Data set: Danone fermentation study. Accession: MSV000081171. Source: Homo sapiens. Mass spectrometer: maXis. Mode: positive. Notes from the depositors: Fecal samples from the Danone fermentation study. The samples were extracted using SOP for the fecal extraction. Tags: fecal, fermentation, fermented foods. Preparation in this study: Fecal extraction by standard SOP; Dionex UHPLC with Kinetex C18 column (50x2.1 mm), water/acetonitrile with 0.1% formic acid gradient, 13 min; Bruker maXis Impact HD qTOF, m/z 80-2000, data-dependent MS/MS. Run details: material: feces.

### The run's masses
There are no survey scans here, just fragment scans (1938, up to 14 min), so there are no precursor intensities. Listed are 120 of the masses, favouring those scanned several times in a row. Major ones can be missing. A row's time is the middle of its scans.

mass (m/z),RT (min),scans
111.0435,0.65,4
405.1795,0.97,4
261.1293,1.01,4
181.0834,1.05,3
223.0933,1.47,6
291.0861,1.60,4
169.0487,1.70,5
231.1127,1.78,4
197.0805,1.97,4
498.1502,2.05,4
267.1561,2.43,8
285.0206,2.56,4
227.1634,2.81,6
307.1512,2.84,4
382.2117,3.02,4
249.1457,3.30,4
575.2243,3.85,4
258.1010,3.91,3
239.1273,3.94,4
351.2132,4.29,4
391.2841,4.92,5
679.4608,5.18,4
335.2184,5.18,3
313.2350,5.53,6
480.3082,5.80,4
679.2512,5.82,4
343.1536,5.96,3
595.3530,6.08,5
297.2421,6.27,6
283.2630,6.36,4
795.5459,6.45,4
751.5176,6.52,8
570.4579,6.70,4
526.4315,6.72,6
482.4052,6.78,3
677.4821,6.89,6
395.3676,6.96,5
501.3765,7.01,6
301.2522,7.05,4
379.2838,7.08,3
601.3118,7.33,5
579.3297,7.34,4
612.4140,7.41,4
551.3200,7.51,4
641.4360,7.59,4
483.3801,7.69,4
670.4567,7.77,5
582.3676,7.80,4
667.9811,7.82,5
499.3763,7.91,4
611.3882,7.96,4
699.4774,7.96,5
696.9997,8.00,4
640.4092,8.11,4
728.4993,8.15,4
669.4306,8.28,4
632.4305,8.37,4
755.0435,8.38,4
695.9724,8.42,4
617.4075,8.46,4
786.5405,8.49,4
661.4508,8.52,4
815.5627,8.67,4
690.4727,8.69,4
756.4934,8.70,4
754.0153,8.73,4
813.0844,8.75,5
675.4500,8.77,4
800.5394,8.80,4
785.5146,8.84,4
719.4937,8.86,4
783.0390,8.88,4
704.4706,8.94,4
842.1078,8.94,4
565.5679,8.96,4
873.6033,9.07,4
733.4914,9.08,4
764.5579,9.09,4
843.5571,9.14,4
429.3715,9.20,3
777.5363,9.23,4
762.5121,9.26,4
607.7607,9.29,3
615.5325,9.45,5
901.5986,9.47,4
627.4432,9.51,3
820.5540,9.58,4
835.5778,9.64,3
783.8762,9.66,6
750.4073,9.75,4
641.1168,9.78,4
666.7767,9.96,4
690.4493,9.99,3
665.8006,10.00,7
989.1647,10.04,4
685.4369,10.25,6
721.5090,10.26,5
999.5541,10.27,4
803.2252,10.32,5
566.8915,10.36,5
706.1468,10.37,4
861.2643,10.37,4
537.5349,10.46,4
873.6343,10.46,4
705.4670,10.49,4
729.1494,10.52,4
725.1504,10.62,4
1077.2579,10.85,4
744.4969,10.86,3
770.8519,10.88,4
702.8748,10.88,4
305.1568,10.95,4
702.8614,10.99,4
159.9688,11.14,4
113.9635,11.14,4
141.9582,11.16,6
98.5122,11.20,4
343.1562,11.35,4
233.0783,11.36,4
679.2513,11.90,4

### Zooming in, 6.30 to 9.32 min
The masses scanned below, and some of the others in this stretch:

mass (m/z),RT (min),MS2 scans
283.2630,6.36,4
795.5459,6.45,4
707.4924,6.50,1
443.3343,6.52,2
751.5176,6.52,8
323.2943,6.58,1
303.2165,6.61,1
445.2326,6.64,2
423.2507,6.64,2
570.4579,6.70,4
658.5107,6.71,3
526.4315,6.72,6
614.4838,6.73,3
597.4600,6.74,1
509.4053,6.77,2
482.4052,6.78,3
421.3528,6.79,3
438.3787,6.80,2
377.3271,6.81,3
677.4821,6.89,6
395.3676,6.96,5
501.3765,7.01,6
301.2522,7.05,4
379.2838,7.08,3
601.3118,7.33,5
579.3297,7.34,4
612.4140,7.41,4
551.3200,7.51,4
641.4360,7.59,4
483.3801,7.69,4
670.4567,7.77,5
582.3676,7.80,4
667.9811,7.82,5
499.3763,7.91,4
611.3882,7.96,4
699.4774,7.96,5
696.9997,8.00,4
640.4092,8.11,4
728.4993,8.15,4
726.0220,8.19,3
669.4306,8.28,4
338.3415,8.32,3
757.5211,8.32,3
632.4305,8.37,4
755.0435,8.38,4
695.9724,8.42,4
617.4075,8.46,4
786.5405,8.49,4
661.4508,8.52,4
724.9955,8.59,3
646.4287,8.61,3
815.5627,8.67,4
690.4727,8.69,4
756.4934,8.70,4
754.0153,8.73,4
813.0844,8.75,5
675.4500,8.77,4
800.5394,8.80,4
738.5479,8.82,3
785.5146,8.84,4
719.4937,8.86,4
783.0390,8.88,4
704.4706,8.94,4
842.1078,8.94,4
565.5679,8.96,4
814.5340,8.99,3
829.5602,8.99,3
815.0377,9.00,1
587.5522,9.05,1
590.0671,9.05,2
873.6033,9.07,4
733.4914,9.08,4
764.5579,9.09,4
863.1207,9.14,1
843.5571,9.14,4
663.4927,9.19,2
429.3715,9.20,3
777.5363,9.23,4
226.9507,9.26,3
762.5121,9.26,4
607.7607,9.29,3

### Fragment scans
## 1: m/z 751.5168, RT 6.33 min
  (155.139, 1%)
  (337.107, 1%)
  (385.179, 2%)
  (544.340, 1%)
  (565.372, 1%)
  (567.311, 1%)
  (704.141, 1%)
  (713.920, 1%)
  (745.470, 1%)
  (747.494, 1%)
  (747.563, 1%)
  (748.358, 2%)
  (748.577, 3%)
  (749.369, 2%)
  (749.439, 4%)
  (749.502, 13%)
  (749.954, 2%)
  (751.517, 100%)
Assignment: Best ion formula, uncertain: C37H76NaO13+. Another ion of the same compound would help confirm this.

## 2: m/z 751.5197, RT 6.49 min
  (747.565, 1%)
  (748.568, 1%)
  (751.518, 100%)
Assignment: Best ion formula, uncertain: C37H76NaO13+. Another ion of the same compound would help confirm this.

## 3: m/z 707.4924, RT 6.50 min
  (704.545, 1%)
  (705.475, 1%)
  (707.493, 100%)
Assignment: Best ion formula, uncertain: C35H72NaO12+. Another ion of the same compound would help confirm this.

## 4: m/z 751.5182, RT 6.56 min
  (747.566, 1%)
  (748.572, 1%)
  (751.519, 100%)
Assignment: The ion is C37H76NaO13+. Another ion of the same compound would help confirm this.

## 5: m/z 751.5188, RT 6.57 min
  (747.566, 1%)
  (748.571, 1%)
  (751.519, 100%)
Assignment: The ion is C37H76NaO13+. Another ion of the same compound would help confirm this.

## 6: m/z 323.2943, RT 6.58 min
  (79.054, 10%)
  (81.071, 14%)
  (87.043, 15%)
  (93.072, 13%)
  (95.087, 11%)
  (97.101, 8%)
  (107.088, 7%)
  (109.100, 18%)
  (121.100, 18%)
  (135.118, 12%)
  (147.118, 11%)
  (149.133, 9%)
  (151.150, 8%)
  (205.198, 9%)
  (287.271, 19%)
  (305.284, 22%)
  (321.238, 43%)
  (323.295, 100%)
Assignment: The ion is C21H39O2+. A better scan would help confirm this.

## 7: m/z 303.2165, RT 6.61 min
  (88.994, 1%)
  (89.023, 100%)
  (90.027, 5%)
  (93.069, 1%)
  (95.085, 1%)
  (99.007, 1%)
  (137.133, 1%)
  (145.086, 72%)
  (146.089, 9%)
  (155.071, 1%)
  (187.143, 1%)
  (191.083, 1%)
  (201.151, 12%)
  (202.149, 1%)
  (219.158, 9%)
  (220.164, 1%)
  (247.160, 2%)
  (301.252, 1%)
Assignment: [M+H]+ of C16H30O5, probably dibutyl 2-butoxybutanedioate, CCCCOC(=O)CC(OCCCC)C(=O)OCCCC.
Candidates for C16H30O5 [M+H]+, with the chance of each:
dibutyl 2-butoxybutanedioate, CCCCOC(=O)CC(OCCCC)C(=O)OCCCC, p=72%
bis(2-methylpropyl) 2-(2-methylpropoxy)butanedioate, CC(C)COC(=O)CC(OCC(C)C)C(=O)OCC(C)C, p=3%
other, p=25%
Assigned peaks:
89.023: C3H5O3+
145.086: C7H13O3+
219.158: C11H23O4+ loss of C5H8O

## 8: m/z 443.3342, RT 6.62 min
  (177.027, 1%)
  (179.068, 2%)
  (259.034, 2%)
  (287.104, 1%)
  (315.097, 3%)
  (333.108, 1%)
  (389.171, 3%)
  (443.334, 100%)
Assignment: The ion is C23H48NaO6+. Another ion of the same compound would help confirm this.

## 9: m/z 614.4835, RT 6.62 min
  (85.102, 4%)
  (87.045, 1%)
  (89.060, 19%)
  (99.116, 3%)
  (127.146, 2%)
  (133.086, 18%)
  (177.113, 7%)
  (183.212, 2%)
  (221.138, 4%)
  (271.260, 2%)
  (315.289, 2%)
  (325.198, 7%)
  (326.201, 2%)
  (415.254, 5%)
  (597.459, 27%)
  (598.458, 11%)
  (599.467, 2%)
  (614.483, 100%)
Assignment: Tentatively CCCCCCCCCCCCCOCCOCCOCCOCCOCCOCCOCCOCCOCCO or a related isomer (C31H64O10, [M+NH4]+). Class: Organooxygen compounds.
Candidates for C31H64O10 [M+NH4]+, with the chance of each:
CCCCCCCCCCCCCOCCOCCOCCOCCOCCOCCOCCOCCOCCO, p=37%
CC(C)CCCCCCCCCCOCCOCCOCCOCCOCCOCCOCCOCCOCCO, p=6%
CCCCCCCCCCC(C)COCCOCCOCCOCCOCCOCCOCCOCCOCCO, p=4%
other, p=53%
Assigned peaks:
89.060: C4H9O2+
99.116: C7H15+
133.086: C6H13O3+
177.113: C8H17O4+
221.138: C10H21O5+
315.289: C19H39O3+
415.254: C18H39O10+
597.459: C31H65O10+ loss of NH3
614.483: precursor

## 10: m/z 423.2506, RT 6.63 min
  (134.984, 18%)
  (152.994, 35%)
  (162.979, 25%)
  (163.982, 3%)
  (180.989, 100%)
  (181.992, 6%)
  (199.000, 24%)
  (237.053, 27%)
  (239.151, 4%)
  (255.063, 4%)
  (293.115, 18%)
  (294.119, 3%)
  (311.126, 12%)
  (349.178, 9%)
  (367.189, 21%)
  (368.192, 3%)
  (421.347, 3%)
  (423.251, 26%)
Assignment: [M+H]+ of C20H39O7P, probably dibutyl 2-dibutoxyphosphorylbutanedioate, CCCCOC(=O)CC(C(=O)OCCCC)P(=O)(OCCCC)OCCCC.
Candidates for C20H39O7P [M+H]+, with the chance of each:
dibutyl 2-dibutoxyphosphorylbutanedioate, CCCCOC(=O)CC(C(=O)OCCCC)P(=O)(OCCCC)OCCCC, p=76%
other, p=24%
Assigned peaks:
134.984: C3H4O4P+
152.994: C3H6O5P+
162.979: C4H4O5P+
180.989: C4H6O6P+
199.000: C4H8O7P+
237.053: C8H14O6P+
255.063: C8H16O7P+
293.115: C12H22O6P+
311.126: C12H24O7P+
349.178: C16H30O6P+ loss of C4H10O
367.189: C16H32O7P+ loss of C4H8
423.251: precursor

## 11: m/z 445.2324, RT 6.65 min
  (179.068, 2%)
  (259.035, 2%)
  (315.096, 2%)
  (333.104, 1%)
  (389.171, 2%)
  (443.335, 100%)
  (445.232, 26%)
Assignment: Appears at about the same time as scan 10, and the two masses fit one molecule, C20H39O7P, as [M+H]+ there and [M+Na]+ here. That would make the ion C20H39NaO7P+.

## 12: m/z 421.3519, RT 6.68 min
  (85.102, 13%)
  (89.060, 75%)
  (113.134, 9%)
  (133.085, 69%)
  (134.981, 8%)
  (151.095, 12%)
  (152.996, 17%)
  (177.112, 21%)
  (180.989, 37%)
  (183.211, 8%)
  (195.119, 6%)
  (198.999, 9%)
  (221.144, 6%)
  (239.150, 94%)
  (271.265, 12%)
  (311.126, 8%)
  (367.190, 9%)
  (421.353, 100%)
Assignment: Ion C23H49O6+, likely [M+H]+ of C23H48O6; structure open. A better scan would help confirm this.
Candidates for C23H48O6 [M+H]+, with the chance of each:
2-[2-[2-[2-(2-tridecoxyethoxy)ethoxy]ethoxy]ethoxy]ethanol, CCCCCCCCCCCCCOCCOCCOCCOCCOCCO, p=28%
other, p=72%
Assigned peaks:
85.102: C6H13+
151.095: C6H15O4+
183.211: C13H27+
239.150: C10H23O6+
421.353: precursor

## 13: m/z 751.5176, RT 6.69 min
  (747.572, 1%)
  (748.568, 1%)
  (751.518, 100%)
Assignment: Best ion formula, uncertain: C37H76NaO13+. Another ion of the same compound would help confirm this.

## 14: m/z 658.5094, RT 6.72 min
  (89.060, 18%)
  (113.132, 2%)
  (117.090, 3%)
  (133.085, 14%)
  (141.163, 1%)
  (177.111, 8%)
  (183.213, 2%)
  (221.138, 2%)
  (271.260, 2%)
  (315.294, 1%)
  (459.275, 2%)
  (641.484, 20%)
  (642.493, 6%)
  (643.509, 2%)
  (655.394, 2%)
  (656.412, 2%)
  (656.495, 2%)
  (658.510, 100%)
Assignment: Tentatively C13-Alcohol-10-ethoxylate, CCCCCCCCCCCCCOCCOCCOCCOCCOCCOCCOCCOCCOCCOCCO or a related isomer (C33H68O11, [M+NH4]+). Class: Organooxygen compounds.
Candidates for C33H68O11 [M+NH4]+, with the chance of each:
C13-Alcohol-10-ethoxylate, CCCCCCCCCCCCCOCCOCCOCCOCCOCCOCCOCCOCCOCCOCCO, p=40%
CC(C)CCCCCCCCCCOCCOCCOCCOCCOCCOCCOCCOCCOCCOCCO, p=7%
other, p=53%
Assigned peaks:
89.060: C4H9O2+
113.132: C8H17+
117.090: C6H13O2+
133.085: C6H13O3+
141.163: C10H21+
177.111: C8H17O4+
221.138: C10H21O5+
641.484: C33H69O11+ loss of NH3
658.510: precursor

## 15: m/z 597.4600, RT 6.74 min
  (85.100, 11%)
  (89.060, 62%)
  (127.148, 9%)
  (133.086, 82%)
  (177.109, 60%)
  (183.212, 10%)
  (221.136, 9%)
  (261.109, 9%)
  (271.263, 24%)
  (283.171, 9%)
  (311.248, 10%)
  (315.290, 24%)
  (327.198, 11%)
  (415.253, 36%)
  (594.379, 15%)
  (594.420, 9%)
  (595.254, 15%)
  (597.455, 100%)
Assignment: Ion C31H65O10+, likely [M+H]+ of C31H64O10; structure open. Class: Organooxygen compounds.
Candidates for C31H64O10 [M+H]+, with the chance of each:
CCCCCCCCCCCCCOCCOCCOCCOCCOCCOCCOCCOCCOCCO, p=35%
CCCCCCCCCCC(C)COCCOCCOCCOCCOCCOCCOCCOCCOCCO, p=4%
CC(C)CCCCCCCCCCOCCOCCOCCOCCOCCOCCOCCOCCOCCO, p=4%
CCCCCCCC(CCCCC)OCCOCCOCCOCCOCCOCCOCCOCCOCCO, p=3%
other, p=54%
Assigned peaks:
85.100: C6H13+
89.060: C4H9O2+
127.148: C9H19+
133.086: C6H13O3+
271.263: C17H35O2+
315.290: C19H39O3+
415.253: C18H39O10+
597.455: precursor

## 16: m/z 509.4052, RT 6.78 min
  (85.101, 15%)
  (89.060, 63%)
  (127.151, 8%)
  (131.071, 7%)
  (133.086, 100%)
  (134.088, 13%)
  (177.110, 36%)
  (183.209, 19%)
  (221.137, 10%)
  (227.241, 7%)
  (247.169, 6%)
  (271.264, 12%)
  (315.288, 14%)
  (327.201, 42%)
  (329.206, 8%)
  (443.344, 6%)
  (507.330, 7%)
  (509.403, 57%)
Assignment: Ion C27H57O8+, likely [M+H]+ of C27H56O8; structure open.
Candidates for C27H56O8 [M+H]+, with the chance of each:
CCCCCCCCCCCCCOCCOCCOCCOCCOCCOCCOCCO, p=27%
CC(C)CCCCCCCCCCOCCOCCOCCOCCOCCOCCOCCO, p=11%
other, p=62%
Assigned peaks:
85.101: C6H13+
247.169: C16H23O2+
271.264: C17H35O2+
315.288: C19H39O3+
327.201: C14H31O8+
509.403: precursor

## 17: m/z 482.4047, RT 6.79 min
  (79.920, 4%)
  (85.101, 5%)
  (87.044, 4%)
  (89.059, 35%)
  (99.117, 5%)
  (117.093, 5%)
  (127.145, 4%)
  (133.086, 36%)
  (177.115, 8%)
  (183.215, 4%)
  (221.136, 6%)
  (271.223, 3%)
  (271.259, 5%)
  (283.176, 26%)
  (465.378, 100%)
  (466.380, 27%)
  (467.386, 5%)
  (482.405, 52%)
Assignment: Ion C25H56NO7+, likely [M+NH4]+ of C25H52O7; structure open. Class: Organooxygen compounds.
Candidates for C25H52O7 [M+NH4]+, with the chance of each:
CCCCCCCCCCCCCOCCOCCOCCOCCOCCOCCO, p=33%
CC(C)CCCCCCCCCCOCCOCCOCCOCCOCCOCCO, p=15%
other, p=52%
Assigned peaks:
85.101: C6H13+
99.117: C7H15+
283.176: C12H27O7+
465.378: C25H53O7+ loss of NH3
482.405: precursor

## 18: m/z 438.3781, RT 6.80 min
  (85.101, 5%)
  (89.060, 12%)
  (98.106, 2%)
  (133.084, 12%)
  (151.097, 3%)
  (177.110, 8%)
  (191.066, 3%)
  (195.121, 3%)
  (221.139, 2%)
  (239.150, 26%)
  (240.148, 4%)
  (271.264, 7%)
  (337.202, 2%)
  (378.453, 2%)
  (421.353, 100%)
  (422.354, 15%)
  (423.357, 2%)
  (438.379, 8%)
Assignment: Appears at about the same time as scan 12, and together they fit one molecule, C23H48O6, as [M+H]+ there and [M+NH4]+ here. The ion is then C23H52NO6+.
Assigned peaks:
85.101: C6H13+
421.353: C23H49O6+ loss of NH3
438.379: precursor

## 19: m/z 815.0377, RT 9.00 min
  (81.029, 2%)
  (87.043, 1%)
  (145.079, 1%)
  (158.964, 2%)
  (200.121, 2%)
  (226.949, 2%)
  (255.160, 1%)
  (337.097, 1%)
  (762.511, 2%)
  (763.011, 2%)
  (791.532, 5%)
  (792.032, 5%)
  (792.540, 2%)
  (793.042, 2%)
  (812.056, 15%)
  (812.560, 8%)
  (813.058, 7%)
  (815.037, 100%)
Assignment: Small ions: 87.043 C4H7O2+.

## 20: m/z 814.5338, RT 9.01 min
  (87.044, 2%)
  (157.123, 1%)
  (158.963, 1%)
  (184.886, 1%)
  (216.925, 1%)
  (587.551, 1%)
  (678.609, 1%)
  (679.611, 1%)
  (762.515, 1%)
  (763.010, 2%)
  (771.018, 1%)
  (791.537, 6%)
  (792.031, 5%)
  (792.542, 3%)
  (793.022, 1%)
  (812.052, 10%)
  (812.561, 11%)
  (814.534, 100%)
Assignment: Small ions: 157.123 C9H17O2+, 87.044 C4H7O2+.

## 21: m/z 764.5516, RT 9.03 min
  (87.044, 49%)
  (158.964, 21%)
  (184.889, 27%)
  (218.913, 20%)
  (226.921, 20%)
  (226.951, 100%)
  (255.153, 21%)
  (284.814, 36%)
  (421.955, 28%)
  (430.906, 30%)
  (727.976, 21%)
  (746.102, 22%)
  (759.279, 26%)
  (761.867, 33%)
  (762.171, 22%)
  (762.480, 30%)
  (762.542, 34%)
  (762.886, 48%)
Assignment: Best ion formula, uncertain: C42H80NNaO7P+. Another ion of the same compound would help confirm this.

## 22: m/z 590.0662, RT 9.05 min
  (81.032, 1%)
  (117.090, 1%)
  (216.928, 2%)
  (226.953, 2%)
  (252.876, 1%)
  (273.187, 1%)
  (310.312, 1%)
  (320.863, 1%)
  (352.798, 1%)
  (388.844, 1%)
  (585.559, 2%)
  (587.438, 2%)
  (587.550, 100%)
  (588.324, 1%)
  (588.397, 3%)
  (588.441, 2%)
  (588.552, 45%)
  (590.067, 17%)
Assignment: Reads as inorganic or metal-containing ion. A better scan would help confirm this.

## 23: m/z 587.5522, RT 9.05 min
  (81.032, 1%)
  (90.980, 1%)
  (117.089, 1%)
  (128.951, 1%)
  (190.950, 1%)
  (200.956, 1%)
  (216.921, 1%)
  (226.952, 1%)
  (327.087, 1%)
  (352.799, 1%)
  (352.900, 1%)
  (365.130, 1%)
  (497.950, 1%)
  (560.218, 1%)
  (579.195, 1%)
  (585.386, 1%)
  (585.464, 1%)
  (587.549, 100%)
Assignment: Best ion formula, uncertain: C36H72N2NaO2+. Another ion of the same compound would help confirm this.

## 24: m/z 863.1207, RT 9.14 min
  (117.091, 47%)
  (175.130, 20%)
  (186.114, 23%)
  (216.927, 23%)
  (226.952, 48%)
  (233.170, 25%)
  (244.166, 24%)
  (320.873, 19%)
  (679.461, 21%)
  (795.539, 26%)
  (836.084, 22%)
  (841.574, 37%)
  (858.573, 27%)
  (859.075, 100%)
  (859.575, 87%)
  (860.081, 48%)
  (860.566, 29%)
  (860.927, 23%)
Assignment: Small ions: 117.091 C6H13O2+.

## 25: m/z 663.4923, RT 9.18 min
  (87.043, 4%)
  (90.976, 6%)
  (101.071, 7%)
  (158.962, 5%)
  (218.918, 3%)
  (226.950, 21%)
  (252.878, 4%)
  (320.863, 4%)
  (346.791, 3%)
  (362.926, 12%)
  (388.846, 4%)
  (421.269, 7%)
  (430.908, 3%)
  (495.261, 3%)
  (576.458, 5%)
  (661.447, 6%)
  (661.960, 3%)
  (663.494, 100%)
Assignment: Best ion formula, uncertain: C36H68N2NaO7+. A better scan would help confirm this.

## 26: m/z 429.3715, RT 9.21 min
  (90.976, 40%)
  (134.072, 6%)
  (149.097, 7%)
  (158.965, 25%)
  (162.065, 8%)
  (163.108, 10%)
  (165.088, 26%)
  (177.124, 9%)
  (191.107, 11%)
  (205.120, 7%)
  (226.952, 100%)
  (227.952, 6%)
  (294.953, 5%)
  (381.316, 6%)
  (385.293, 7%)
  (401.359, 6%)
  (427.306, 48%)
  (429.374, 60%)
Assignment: The ion is C29H49O2+. A better scan would help confirm this. Some main peaks are unassigned, so the spectrum may be mixed.

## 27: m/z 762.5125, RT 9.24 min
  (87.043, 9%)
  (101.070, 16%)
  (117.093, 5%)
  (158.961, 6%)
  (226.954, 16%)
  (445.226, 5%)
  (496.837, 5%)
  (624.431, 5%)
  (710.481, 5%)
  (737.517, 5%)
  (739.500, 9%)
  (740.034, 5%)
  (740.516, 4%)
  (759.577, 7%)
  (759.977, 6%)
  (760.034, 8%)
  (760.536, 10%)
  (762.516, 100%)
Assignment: Small ions: 101.070 C4H9N2O+, 87.043 C4H7O2+.

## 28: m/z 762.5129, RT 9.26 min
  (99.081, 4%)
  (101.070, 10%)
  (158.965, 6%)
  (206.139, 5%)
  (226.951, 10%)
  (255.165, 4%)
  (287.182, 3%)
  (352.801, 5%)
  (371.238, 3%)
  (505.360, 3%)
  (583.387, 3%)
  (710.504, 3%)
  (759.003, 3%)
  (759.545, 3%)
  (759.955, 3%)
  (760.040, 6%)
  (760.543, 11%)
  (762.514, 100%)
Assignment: Small ions: 101.070 C4H9N2O+, 99.081 C6H11O+.

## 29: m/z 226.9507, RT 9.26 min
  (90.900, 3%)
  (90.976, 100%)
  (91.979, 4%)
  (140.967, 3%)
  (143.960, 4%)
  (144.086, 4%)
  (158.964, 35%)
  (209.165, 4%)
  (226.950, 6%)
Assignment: Reads as salt cluster ion.

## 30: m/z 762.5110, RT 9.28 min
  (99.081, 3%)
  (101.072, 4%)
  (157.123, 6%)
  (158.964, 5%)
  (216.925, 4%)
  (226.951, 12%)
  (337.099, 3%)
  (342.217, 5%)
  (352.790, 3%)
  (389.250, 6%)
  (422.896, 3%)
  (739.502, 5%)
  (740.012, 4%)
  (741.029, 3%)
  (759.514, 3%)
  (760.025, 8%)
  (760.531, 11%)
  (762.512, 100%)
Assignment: Small ions: 157.123 C9H17O2+, 101.072 C4H9N2O+, 99.081 C6H11O+.

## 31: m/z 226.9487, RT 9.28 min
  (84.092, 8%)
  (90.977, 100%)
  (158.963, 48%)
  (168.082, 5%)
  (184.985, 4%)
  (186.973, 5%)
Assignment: Reads as salt cluster ion.

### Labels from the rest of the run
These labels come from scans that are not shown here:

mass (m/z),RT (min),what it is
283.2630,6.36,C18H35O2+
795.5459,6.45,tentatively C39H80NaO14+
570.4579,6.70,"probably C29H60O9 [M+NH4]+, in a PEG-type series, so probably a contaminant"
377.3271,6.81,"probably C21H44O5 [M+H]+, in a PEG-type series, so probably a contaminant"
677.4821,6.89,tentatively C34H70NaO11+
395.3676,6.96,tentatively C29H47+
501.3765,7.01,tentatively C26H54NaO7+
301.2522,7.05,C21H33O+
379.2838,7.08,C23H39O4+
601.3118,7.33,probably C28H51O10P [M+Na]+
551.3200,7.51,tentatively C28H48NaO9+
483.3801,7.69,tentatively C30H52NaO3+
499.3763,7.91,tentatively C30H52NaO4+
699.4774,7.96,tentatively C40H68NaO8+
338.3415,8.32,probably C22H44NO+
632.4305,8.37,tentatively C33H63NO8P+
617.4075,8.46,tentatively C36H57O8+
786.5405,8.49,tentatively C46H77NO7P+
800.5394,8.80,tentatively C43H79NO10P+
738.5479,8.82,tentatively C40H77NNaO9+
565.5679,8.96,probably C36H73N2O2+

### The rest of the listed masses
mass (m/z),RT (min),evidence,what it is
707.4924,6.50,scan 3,tentatively C35H72NaO12+
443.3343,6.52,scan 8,"probably C23H48NaO6+, in a PEG-type series, so probably a contaminant"
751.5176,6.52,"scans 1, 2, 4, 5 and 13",tentatively C37H76NaO13+
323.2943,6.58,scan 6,probably C21H39O2+
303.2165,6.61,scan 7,"likely dibutyl 2-butoxybutanedioate, C16H30O5 [M+H]+, usually a lab contaminant"
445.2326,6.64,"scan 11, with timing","probably [M+Na]+ of the molecule that gives 423.2507 (likely dibutyl 2-dibutoxyphosphorylbutanedioate), usually a lab contaminant"
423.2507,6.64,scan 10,"likely dibutyl 2-dibutoxyphosphorylbutanedioate, C20H39O7P [M+H]+, usually a lab contaminant"
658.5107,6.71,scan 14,"tentatively C13-Alcohol-10-ethoxylate or an isomer, C33H68O11 [M+NH4]+, usually a lab contaminant"
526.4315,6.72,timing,"probably [M+NH4]+ of the molecule that gives 509.4053 (C27H56O8), in a PEG-type series, so probably a contaminant"
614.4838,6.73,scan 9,"tentatively CCCCCCCCCCCCCOCCOCCOCCOCCOCCOCCOCCOCCOCCO or an isomer, C31H64O10 [M+NH4]+, usually a lab contaminant"
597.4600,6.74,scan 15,"probably C31H64O10 [M+H]+, in a PEG-type series, so probably a contaminant"
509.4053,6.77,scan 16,"probably C27H56O8 [M+H]+, in a PEG-type series, so probably a contaminant"
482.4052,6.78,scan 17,"probably C25H52O7 [M+NH4]+, in a PEG-type series, so probably a contaminant"
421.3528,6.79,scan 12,"probably C23H48O6 [M+H]+, in a PEG-type series, so probably a contaminant"
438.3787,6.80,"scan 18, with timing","probably [M+NH4]+ of the molecule that gives 421.3528 (C23H48O6), in a PEG-type series, so probably a contaminant"
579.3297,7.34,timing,probably [M+H]+ of the molecule that gives 601.3118 (C28H51O10P)
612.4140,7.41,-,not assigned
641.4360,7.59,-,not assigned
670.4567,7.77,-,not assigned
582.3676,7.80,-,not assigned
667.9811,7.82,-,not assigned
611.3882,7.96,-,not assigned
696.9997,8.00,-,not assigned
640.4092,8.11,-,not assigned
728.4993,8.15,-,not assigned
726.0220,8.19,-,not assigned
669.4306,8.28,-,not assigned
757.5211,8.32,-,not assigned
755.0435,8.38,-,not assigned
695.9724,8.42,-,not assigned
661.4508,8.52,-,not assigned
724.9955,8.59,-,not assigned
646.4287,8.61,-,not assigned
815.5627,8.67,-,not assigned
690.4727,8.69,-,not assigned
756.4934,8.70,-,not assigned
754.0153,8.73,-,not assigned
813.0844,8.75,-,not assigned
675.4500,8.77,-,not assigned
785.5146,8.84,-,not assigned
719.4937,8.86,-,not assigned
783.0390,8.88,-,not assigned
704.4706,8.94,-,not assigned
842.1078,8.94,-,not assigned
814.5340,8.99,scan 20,not assigned
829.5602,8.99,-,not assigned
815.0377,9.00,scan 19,not assigned
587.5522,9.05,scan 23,tentatively C36H72N2NaO2+
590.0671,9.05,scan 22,probably an inorganic or metal-containing ion
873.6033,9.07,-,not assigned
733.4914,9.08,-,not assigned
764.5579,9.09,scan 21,tentatively C42H80NNaO7P+
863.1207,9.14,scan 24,not assigned
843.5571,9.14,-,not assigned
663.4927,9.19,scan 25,tentatively C36H68N2NaO7+
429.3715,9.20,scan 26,probably C29H49O2+ (the spectrum may be mixed)
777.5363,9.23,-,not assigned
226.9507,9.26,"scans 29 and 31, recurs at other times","probably a salt cluster ion (perhaps background, or a peak's tail)"
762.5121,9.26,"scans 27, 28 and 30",not assigned
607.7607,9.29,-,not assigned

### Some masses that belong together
- At 6.64 min, 2 masses probably come from one molecule, likely dibutyl 2-dibutoxyphosphorylbutanedioate (C20H39O7P), usually a lab contaminant: 423.2507 [M+H]+ and 445.2326 [M+Na]+.
- At 6.77 min, 2 masses probably come from one molecule, C27H56O8, in a PEG-type series, so probably a contaminant: 509.4053 [M+H]+ and 526.4315 [M+NH4]+.
- At 6.79 min, 2 masses probably come from one molecule, C23H48O6, in a PEG-type series, so probably a contaminant: 421.3528 [M+H]+ and 438.3787 [M+NH4]+.
- At 7.33 min, 2 masses probably come from one molecule, C28H51O10P: 601.3118 [M+Na]+ and 579.3297 [M+H]+.